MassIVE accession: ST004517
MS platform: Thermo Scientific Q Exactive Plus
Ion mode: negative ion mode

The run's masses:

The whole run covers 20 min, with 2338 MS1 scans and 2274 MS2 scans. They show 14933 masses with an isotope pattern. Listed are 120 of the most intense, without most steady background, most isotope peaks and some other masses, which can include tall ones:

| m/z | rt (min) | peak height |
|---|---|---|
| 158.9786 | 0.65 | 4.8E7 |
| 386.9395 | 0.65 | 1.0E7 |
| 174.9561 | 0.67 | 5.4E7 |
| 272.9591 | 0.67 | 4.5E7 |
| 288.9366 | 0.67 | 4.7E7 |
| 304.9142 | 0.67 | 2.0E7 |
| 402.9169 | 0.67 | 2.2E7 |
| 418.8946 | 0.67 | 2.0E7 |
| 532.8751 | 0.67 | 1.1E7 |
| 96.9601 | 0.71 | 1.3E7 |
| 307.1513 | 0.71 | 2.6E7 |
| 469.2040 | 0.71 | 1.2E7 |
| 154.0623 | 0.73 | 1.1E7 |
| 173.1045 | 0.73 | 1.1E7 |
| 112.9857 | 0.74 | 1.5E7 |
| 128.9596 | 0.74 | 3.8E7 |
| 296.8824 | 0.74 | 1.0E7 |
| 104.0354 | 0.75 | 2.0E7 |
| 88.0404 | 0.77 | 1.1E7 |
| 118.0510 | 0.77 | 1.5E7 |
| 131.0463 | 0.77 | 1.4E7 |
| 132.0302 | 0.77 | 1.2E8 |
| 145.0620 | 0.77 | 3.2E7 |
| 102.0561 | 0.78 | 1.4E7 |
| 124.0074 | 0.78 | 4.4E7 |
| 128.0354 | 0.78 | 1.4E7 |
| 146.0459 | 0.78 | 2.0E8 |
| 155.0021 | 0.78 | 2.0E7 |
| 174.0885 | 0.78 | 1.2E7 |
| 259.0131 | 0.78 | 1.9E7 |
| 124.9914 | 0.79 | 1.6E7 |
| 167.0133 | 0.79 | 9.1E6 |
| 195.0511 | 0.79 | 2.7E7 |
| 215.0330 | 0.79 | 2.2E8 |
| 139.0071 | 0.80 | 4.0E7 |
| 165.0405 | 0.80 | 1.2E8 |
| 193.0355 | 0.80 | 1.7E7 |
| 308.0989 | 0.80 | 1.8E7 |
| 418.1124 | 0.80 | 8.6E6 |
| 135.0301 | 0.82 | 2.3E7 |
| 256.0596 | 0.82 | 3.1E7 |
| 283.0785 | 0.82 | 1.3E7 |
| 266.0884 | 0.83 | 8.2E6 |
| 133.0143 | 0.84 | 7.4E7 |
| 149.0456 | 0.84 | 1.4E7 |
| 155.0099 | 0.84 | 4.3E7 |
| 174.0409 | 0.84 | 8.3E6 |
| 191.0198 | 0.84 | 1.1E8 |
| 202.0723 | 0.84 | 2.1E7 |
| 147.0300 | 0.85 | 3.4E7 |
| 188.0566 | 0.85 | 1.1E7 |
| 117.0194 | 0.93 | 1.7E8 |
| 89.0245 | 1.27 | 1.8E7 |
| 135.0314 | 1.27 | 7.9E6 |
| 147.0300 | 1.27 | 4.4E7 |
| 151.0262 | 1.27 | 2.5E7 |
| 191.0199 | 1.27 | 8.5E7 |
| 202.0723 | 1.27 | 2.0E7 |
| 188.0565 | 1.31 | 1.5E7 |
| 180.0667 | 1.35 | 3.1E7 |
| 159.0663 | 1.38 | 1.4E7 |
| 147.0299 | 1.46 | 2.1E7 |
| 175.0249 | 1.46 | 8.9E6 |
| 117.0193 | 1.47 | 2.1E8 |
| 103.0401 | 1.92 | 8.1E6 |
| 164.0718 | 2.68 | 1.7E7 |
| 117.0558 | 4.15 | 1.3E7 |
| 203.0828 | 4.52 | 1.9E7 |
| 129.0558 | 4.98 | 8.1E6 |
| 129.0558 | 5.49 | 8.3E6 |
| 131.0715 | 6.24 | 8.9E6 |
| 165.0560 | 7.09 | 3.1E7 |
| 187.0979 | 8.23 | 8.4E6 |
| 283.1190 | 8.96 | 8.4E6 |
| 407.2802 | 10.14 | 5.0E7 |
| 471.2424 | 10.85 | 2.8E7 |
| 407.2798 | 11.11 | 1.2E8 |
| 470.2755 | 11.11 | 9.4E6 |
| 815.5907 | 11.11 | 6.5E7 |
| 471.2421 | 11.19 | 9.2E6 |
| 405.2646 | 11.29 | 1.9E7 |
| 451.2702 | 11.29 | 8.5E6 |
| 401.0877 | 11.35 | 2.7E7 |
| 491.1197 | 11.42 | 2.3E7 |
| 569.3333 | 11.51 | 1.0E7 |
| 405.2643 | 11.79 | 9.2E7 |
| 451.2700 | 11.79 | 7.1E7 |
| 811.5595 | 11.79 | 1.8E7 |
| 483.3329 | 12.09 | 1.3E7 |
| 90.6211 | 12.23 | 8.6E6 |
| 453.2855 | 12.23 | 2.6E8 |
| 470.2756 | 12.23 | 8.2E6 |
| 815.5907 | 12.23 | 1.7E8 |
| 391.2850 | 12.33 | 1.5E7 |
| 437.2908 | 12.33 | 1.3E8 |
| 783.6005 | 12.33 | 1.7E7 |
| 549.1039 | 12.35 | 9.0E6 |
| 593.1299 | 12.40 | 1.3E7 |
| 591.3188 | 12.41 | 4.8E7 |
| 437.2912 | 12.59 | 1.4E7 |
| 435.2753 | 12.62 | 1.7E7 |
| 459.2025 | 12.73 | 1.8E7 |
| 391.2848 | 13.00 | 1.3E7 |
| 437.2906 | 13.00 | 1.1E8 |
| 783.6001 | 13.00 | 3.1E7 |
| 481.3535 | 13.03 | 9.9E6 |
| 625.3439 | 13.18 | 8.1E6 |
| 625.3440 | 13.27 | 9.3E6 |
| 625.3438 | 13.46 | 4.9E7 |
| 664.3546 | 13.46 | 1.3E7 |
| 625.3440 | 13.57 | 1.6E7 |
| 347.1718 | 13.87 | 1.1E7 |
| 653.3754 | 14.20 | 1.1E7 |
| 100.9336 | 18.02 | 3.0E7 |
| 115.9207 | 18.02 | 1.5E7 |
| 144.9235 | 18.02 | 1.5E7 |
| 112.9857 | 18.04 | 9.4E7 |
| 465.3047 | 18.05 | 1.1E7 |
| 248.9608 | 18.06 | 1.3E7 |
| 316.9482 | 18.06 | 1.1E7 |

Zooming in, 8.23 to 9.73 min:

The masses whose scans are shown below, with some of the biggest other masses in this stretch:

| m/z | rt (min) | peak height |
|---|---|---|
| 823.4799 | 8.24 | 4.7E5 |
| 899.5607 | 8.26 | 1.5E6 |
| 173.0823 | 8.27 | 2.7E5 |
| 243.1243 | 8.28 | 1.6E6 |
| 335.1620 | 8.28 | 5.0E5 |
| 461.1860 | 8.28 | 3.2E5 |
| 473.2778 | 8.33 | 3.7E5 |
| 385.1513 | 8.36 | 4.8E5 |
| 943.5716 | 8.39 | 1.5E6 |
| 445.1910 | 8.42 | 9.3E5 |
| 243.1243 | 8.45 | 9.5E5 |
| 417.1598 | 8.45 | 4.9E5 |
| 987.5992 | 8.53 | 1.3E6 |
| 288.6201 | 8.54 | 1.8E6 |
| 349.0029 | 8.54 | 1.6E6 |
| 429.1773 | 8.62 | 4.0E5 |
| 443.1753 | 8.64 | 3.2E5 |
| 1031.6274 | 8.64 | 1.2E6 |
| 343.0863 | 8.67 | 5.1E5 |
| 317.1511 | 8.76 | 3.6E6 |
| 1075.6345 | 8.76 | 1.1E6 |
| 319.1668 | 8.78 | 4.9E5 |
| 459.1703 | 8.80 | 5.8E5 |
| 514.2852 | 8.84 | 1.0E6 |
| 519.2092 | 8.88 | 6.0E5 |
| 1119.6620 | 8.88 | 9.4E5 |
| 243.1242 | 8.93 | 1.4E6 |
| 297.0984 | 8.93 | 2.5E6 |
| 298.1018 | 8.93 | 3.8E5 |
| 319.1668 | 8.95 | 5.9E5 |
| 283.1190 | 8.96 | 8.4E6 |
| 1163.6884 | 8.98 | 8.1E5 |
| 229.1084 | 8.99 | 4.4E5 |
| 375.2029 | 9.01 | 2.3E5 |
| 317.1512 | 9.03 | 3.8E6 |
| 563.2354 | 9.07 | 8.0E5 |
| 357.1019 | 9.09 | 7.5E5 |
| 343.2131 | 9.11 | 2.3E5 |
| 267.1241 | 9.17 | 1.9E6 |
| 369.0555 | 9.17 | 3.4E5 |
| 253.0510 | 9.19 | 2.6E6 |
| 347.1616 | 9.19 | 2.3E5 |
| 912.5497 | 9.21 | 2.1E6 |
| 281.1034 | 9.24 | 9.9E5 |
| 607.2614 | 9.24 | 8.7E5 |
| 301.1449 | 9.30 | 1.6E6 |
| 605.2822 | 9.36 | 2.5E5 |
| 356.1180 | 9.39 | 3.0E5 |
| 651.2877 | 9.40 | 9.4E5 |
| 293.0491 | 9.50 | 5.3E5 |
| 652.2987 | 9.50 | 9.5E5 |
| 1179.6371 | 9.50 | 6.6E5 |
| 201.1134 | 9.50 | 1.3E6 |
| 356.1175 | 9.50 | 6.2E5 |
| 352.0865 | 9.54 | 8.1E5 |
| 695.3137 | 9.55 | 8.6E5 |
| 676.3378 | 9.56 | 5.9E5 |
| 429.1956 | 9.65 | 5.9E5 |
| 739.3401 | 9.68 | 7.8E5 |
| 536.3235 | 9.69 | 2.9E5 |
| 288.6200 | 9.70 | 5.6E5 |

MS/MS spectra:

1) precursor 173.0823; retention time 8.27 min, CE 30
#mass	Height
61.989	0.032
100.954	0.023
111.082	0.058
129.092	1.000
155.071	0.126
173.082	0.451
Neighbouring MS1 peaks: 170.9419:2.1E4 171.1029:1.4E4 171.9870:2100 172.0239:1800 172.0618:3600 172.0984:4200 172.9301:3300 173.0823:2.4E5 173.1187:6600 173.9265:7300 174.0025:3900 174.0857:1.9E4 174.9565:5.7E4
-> Ion C8H13O4-, likely [M-H]- of C8H14O4; structure open. (p = 0.99).
Candidates for C8H14O4 [M-H]-, with the chance of each: 2-Propylglutaric acid, CCCC(CCC(=O)O)C(=O)O 0.14; something else 0.86
Fragment ions: m/z 111.082 C7H11O- loss of CH2O3; m/z 129.092 C7H13O2- loss of CO2; m/z 155.071 C8H11O3- loss of H2O; m/z 173.082 precursor

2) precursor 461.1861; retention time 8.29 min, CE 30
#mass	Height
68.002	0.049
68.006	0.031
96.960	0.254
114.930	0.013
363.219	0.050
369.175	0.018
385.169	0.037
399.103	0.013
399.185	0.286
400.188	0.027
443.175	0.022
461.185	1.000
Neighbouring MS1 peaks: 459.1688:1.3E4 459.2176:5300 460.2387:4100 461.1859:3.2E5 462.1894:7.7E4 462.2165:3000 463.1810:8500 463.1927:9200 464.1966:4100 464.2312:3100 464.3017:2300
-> Ion C21H33O9S-, likely [M-H]- of C21H34O9S; structure open. (p = 0.93). Likely class: Steroids and steroid derivatives.
Fragment ions: m/z 96.960 HO4S-; m/z 385.169 C19H29O6S- loss of C2H4O3; m/z 399.185 C20H31O6S- loss of CH2O3; m/z 443.175 C21H31O8S- loss of H2O; m/z 461.185 precursor

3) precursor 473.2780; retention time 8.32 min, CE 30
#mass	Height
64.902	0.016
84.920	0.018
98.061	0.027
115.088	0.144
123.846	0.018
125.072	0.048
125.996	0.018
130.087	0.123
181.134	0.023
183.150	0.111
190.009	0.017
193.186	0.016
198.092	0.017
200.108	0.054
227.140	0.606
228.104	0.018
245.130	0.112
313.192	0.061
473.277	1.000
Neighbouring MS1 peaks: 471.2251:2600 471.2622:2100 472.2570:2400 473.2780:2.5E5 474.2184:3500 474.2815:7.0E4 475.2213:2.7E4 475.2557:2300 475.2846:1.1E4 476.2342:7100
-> Ion C25H37N4O5-, likely [M-H]- of C25H38N4O5; structure open. (p = 0.96). Likely class: Polypeptides.
Candidates for C25H38N4O5 [M-H]-, with the chance of each: CC(C)CC(NC(=O)C1CCCN1C(=O)C(Cc1ccccc1)NC(=O)C(N)C(C)C)C(=O)O (in silico) 0.10; CCC(C)C(NC(=O)C1CCCN1C(=O)C(Cc1ccccc1)NC(=O)C(N)C(C)C)C(=O)O (in silico) 0.09; something else 0.81
Fragment ions: m/z 98.061 C5H8NO-; m/z 115.088 C5H11N2O-; m/z 125.072 C6H9N2O-; m/z 130.087 C6H12NO2-; m/z 183.150 C10H19N2O-; m/z 200.108 C13H14NO-; m/z 227.140 C11H19N2O3-; m/z 245.130 C14H17N2O2-; m/z 313.192 C19H25N2O2-; m/z 473.277 precursor

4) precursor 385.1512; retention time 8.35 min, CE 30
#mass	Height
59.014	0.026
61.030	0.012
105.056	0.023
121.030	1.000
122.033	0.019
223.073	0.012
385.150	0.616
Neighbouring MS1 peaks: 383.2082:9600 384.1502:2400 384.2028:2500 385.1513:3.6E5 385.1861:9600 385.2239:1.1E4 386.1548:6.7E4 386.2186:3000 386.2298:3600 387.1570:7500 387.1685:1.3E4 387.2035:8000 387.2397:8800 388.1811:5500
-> Ion C18H25O9-, likely [M-H]- of C18H26O9; structure open. (p = 0.96). Likely class: Benzene and substituted derivatives.
Candidates for C18H26O9 [M-H]-, with the chance of each: O=C(O)c1ccc(C(=O)OCCOCCOCCOCCOCCO)cc1 (in silico) 0.11; O=C(O)c1ccccc1C(=O)OCCOCCOCCOCCOCCO (in silico) 0.07; O=C(OCCOCCO)c1ccccc1C(=O)OCCOCCOCCO 0.03; something else 0.79
Fragment ions: m/z 121.030 C7H5O2-; m/z 385.150 precursor

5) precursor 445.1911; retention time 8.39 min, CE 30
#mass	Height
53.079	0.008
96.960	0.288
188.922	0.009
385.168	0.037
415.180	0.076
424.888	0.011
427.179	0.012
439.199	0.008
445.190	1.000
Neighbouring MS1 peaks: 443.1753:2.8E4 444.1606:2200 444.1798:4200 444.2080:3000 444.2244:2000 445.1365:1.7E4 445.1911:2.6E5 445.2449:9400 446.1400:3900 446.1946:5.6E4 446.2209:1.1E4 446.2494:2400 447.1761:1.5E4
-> The ion is C21H33O8S-. (p = 0.96). Likely class: Steroids and steroid derivatives.
Fragment ions: m/z 96.960 HO4S-; m/z 385.168 C19H29O6S- loss of C2H4O2; m/z 415.180 C20H31O7S- loss of CH2O; m/z 427.179 C21H31O7S- loss of H2O; m/z 445.190 precursor

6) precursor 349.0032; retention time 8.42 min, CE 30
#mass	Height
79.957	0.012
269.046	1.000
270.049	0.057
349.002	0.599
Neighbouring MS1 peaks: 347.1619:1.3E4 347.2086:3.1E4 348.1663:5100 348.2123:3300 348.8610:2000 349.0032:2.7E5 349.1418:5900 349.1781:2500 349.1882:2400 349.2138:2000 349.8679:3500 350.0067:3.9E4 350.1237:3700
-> Ion C15H9O8S-, likely [M-H]- of C15H10O8S; structure open. (p = 0.93).
Fragment ions: m/z 269.046 C15H9O5- loss of SO3; m/z 349.002 precursor

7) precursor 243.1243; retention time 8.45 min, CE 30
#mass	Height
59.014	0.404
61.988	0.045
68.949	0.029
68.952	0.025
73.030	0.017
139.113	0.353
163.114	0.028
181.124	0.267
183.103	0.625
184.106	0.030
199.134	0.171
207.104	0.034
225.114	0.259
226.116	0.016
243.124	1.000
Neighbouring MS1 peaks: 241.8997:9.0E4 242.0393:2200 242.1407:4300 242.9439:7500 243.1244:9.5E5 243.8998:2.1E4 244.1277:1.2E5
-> The ion is C12H19O5-. (p = 1.00).
Fragment ions: m/z 59.014 C2H3O2-; m/z 139.113 C9H15O-; m/z 163.114 C11H15O- loss of CH4O4; m/z 181.124 C11H17O2- loss of CH2O3; m/z 183.103 C10H15O3- loss of C2H4O2; m/z 199.134 C11H19O3- loss of CO2; m/z 225.114 C12H17O4- loss of H2O; m/z 243.124 precursor

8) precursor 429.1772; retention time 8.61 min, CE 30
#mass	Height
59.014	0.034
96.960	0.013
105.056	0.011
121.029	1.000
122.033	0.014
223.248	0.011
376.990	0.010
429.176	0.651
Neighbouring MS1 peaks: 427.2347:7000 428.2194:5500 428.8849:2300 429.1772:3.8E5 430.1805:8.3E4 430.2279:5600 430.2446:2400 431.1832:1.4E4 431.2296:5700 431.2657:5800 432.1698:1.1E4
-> Ion C20H29O10-, likely [M-H]- of C20H30O10; structure open. (p = 0.97).
Candidates for C20H30O10 [M-H]-, with the chance of each: O=C(O)c1ccc(C(=O)OCCOCCOCCOCCOCCOCCO)cc1 (in silico) 0.15; O=C(O)c1cccc(C(=O)OCCOCCOCCOCCOCCOCCO)c1 (in silico) 0.03; something else 0.82
Fragment ions: m/z 121.029 C7H5O2-; m/z 429.176 precursor

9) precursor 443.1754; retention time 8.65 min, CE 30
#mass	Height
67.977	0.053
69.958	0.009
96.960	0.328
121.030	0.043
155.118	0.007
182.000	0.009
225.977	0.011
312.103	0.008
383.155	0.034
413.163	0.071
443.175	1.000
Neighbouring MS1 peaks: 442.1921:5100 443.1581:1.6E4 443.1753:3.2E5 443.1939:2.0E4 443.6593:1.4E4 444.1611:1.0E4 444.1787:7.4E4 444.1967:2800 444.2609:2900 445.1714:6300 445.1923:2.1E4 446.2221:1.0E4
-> The ion is C21H31O8S-. (p = 0.97). Likely class: Steroids and steroid derivatives.
Fragment ions: m/z 96.960 HO4S-; m/z 121.030 C7H5O2-; m/z 413.163 C20H29O7S- loss of CH2O; m/z 443.175 precursor

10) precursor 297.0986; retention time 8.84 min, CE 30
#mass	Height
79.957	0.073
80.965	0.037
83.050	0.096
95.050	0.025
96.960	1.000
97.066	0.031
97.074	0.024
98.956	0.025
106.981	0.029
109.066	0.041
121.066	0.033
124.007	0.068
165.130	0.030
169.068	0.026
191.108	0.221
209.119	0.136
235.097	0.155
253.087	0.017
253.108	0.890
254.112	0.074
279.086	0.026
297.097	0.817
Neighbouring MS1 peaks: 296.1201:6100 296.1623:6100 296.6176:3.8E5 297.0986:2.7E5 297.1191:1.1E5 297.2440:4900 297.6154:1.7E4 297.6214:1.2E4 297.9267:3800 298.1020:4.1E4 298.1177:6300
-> Ion C14H17O7-, likely [M-H]- of C14H18O7; structure open. This scan alone may not settle the call. (p = 0.89) The spectrum may be mixed.
Candidates for C14H18O7 [M-H]-, with the chance of each: 3-(4-ethoxycarbonyloxy-3,5-dimethoxyphenyl)propanoic acid, CCOC(=O)Oc1c(OC)cc(CCC(=O)O)cc1OC 0.05; COc1cc(CCC(=O)OC(=O)C(C)O)cc(OC)c1O (in silico) 0.05; COc1cc(CCC(=O)OC(C)C(=O)O)cc(OC)c1O (in silico) 0.03; something else 0.87
Fragment ions: m/z 83.050 C5H7O-; m/z 109.066 C7H9O-; m/z 191.108 C12H15O2-; m/z 209.119 C12H17O3- loss of C2O4; m/z 235.097 C13H15O4- loss of CH2O3; m/z 253.108 C13H17O5- loss of CO2; m/z 297.097 precursor

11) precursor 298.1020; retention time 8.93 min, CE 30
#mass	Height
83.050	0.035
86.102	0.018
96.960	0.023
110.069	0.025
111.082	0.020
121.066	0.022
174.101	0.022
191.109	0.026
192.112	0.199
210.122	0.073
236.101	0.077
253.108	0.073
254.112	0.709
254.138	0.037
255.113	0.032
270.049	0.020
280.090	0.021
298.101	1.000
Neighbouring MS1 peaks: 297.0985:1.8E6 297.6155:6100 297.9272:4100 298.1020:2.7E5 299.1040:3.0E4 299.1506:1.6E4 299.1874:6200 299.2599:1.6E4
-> Ion formula probably C14H17O7-. What was isolated is the M+1 isotope of that ion.

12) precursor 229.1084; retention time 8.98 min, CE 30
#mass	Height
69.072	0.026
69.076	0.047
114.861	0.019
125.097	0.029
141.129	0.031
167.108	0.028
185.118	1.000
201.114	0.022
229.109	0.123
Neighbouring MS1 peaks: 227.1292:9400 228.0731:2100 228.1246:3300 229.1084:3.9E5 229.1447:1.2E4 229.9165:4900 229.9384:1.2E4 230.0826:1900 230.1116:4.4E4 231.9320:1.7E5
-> Ion C11H17O5-, likely [M-H]- of C11H18O5; structure open. (p = 0.99).
Fragment ions: m/z 185.118 C10H17O3- loss of CO2; m/z 229.109 precursor

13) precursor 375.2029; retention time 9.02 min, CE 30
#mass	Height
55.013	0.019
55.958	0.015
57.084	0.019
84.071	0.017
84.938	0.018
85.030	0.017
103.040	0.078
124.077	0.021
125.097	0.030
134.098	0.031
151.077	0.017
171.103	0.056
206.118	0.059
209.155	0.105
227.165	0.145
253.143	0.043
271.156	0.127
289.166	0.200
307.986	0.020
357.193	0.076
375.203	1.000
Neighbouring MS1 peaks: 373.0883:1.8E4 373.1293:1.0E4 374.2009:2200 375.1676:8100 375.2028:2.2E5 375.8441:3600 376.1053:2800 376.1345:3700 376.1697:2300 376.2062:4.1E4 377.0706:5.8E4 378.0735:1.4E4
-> Ion C18H31O8-, likely [M-H]- of C18H32O8; structure open. (p = 0.96).
Fragment ions: m/z 85.030 C4H5O2-; m/z 103.040 C4H7O3-; m/z 125.097 C8H13O-; m/z 151.077 C9H11O2-; m/z 171.103 C9H15O3-; m/z 209.155 C13H21O2-; m/z 227.165 C13H23O3-; m/z 271.156 C14H23O5-; m/z 289.166 C14H25O6- loss of C4H6O2; m/z 375.203 precursor

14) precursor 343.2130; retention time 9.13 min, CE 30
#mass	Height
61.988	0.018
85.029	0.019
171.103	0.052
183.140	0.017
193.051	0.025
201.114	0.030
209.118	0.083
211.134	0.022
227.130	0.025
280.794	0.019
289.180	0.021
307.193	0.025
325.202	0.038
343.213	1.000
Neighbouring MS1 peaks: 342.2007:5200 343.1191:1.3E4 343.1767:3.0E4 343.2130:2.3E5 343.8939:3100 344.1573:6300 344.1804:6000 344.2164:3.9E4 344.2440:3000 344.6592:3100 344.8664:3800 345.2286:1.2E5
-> The ion is C18H31O6-. (p = 1.00). Likely class: Fatty Acyls.
Fragment ions: m/z 85.029 C4H5O2-; m/z 171.103 C9H15O3-; m/z 183.140 C11H19O2-; m/z 201.114 C10H17O4-; m/z 209.118 C12H17O3-; m/z 211.134 C12H19O3-; m/z 289.180 C18H25O3- loss of 3 H2O; m/z 325.202 C18H29O5- loss of H2O; m/z 343.213 precursor

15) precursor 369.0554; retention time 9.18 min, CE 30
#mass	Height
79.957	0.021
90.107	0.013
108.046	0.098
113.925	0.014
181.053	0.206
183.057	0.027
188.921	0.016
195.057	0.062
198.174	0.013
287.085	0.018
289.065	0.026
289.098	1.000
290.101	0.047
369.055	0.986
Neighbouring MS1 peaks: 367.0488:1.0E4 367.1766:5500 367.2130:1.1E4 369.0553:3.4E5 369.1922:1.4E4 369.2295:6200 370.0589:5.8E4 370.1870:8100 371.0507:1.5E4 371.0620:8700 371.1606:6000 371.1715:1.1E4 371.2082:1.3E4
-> Ion C18H13N2O5S-, likely [M-H]- of C18H14N2O5S; structure open. (p = 0.95).
Fragment ions: m/z 108.046 C6H6NO-; m/z 195.057 C12H7N2O-; m/z 289.098 C18H13N2O2- loss of SO3; m/z 369.055 precursor

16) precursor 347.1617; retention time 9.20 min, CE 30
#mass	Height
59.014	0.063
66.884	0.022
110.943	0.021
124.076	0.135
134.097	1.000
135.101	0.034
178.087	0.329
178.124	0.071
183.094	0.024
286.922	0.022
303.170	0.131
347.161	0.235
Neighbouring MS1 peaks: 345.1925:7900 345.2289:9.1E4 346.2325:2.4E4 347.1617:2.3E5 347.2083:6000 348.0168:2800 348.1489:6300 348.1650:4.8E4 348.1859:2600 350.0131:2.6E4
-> Formula only (level 4): C18H24N2O5, [M-H]-.
Fragment ions: m/z 59.014 C2H3O2-; m/z 124.076 C7H10NO-; m/z 134.097 C9H12N-; m/z 178.087 C10H12NO2-; m/z 178.124 C11H16NO-; m/z 303.170 C17H23N2O3- loss of CO2; m/z 347.161 precursor

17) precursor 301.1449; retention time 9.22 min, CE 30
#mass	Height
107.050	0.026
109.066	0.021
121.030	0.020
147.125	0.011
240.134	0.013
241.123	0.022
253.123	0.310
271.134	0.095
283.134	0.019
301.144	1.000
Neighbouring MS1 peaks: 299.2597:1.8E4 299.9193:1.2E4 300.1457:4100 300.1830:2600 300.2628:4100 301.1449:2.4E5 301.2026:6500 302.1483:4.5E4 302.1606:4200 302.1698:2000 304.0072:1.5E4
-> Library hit: Enterodiol; C18H22O4; [M-H]-; OCC(Cc1cccc(O)c1)C(CO)Cc1cccc(O)c1.
Fragment ions: m/z 107.050 C7H7O- (piece *Cc1cccc(O)c1); m/z 109.066 C7H9O-; m/z 121.030 C7H5O2-; m/z 241.123 C16H17O2- loss of C2H4O2; m/z 253.123 C17H17O2- loss of CH4O2; m/z 271.134 C17H19O3- loss of CH2O; m/z 283.134 C18H19O3- loss of H2O; m/z 301.144 precursor

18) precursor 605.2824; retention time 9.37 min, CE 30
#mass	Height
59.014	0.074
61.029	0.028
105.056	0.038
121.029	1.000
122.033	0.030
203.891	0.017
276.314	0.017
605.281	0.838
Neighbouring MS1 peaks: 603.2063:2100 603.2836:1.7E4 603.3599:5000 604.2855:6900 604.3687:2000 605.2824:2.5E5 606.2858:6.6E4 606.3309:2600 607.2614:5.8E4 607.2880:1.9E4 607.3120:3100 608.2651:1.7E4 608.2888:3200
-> Formula only (level 4): ion C28H45O14-; adduct uncertain.
Fragment ions: m/z 59.014 C2H3O2-; m/z 121.029 C7H5O2-; m/z 605.281 precursor

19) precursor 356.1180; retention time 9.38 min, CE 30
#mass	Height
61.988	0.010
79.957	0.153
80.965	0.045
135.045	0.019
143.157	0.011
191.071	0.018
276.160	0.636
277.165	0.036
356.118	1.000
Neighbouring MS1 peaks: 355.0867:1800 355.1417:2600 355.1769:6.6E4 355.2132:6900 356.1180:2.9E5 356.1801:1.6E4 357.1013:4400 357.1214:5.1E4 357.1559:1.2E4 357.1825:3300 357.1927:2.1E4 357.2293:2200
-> Ion C16H22NO6S-, likely [M-H]- of C16H23NO6S; structure open. (p = 0.85).
Fragment ions: m/z 80.965 HO3S-; m/z 276.160 C16H22NO3- loss of SO3; m/z 356.118 precursor

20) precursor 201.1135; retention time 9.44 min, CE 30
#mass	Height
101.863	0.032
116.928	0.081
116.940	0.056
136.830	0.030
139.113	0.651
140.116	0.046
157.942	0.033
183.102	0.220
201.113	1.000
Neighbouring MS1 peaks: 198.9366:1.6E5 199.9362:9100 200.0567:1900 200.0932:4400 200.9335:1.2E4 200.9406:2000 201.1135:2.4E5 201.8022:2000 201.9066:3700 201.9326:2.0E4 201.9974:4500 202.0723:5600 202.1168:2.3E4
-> Ion C10H17O4-, likely [M-H]- of C10H18O4; structure open. (p = 0.98).
Fragment ions: m/z 139.113 C9H15O- loss of CH2O3; m/z 183.102 C10H15O3- loss of H2O; m/z 201.113 precursor

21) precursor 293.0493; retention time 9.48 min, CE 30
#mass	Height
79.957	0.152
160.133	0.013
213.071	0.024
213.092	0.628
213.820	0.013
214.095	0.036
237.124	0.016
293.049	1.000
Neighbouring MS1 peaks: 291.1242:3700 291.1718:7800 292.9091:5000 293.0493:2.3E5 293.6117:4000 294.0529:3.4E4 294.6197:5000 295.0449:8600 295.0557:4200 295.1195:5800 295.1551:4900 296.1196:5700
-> Ion formula probably C14H13O5S-. (p = 0.81).
Fragment ions: m/z 213.092 C14H13O2- loss of SO3; m/z 293.049 precursor

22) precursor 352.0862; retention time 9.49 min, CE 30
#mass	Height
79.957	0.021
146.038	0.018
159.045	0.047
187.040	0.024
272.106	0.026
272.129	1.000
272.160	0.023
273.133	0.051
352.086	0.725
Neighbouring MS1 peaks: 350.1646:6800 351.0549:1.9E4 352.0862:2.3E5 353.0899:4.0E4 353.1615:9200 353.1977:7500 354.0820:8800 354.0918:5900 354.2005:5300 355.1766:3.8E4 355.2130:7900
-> Ion C16H18NO6S-, likely [M-H]- of C16H19NO6S; structure open. (p = 0.94).
Fragment ions: m/z 159.045 C10H7O2-; m/z 272.129 C16H18NO3- loss of SO3; m/z 352.086 precursor

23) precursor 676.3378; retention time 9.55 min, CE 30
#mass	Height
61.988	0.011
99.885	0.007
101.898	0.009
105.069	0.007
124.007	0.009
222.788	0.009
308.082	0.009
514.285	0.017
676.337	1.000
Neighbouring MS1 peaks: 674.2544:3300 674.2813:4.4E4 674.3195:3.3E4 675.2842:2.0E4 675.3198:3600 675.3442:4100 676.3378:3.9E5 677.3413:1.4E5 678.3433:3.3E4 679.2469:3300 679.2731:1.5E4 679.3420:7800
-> Ion formula probably C32H54NO12S-. (p = 0.64).
Fragment ions: m/z 124.007 C2H6NO3S-; m/z 308.082 C7H18NO12-; m/z 514.285 C26H44NO7S-; m/z 676.337 precursor

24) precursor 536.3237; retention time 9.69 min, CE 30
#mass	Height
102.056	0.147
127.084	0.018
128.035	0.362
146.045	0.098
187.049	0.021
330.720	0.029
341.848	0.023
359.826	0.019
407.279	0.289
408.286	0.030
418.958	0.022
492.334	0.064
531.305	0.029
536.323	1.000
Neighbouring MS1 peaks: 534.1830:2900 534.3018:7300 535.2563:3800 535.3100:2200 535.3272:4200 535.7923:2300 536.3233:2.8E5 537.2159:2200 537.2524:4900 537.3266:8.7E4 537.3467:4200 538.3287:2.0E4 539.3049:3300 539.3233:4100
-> The ion is C29H46NO8-. (p = 1.00).
Fragment ions: m/z 102.056 C4H8NO2-; m/z 128.035 C5H6NO3-; m/z 146.045 C5H8NO4-; m/z 407.279 C24H39O5-; m/z 492.334 C28H46NO6- loss of CO2; m/z 536.323 precursor

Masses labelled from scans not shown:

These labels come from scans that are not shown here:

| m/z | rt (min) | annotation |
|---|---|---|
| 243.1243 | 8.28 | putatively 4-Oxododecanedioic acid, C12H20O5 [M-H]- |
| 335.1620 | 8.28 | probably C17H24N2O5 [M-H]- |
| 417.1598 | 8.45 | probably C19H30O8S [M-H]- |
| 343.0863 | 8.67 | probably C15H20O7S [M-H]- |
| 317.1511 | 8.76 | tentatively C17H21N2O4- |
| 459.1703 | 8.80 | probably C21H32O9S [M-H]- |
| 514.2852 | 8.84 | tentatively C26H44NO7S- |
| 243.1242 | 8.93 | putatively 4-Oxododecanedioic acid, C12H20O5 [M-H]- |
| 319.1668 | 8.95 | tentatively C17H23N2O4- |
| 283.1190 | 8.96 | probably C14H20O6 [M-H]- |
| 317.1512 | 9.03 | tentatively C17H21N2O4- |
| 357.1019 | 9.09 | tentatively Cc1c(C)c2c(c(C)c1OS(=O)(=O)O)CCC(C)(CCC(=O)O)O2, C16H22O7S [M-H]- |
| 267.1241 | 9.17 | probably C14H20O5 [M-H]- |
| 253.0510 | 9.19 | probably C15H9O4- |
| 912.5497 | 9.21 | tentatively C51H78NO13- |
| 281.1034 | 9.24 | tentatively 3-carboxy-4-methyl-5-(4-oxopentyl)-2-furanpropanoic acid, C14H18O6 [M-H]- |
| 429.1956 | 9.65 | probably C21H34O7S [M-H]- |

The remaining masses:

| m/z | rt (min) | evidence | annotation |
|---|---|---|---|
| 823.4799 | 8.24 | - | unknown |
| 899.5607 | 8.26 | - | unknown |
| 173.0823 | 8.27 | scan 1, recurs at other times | probably C8H14O4 [M-H]- (perhaps background, or a peak's tail) |
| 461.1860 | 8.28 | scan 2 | probably C21H34O9S [M-H]- |
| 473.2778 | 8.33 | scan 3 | probably C25H38N4O5 [M-H]- |
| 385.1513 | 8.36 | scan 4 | probably C18H26O9 [M-H]- |
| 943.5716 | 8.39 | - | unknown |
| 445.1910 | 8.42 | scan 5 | C21H33O8S- |
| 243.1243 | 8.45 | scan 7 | C12H19O5- |
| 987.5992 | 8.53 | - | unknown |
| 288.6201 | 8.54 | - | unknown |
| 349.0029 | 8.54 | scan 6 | probably C15H10O8S [M-H]- |
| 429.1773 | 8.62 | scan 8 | probably C20H30O10 [M-H]- |
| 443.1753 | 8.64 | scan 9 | C21H31O8S- |
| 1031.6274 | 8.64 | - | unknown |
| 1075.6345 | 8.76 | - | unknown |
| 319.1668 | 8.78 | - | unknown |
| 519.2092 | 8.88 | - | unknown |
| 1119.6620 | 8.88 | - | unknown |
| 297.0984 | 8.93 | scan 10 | probably C14H18O7 [M-H]- (the spectrum may be mixed) |
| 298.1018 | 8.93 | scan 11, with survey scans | probably an isotope peak of 297.0984 |
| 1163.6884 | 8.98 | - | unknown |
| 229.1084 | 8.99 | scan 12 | probably C11H18O5 [M-H]- |
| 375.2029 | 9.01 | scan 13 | probably C18H32O8 [M-H]- |
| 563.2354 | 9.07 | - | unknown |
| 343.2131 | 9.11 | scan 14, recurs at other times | C18H31O6- (perhaps background, or a peak's tail) |
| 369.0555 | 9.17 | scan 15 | probably C18H14N2O5S [M-H]- |
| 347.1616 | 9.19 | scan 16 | probably C18H24N2O5 [M-H]- |
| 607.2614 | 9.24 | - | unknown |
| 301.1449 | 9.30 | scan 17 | putatively Enterodiol, C18H22O4 [M-H]- |
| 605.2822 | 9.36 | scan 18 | C28H45O14- |
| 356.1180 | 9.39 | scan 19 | probably C16H23NO6S [M-H]- |
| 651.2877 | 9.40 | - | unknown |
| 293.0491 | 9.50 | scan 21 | tentatively C14H13O5S- |
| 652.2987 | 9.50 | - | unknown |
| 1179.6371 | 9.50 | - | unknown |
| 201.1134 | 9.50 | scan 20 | probably C10H18O4 [M-H]- |
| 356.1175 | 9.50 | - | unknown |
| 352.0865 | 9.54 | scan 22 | probably C16H19NO6S [M-H]- |
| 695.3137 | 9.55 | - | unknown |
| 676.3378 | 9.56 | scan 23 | tentatively C32H54NO12S- |
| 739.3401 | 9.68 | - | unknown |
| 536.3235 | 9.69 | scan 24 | C29H46NO8- |
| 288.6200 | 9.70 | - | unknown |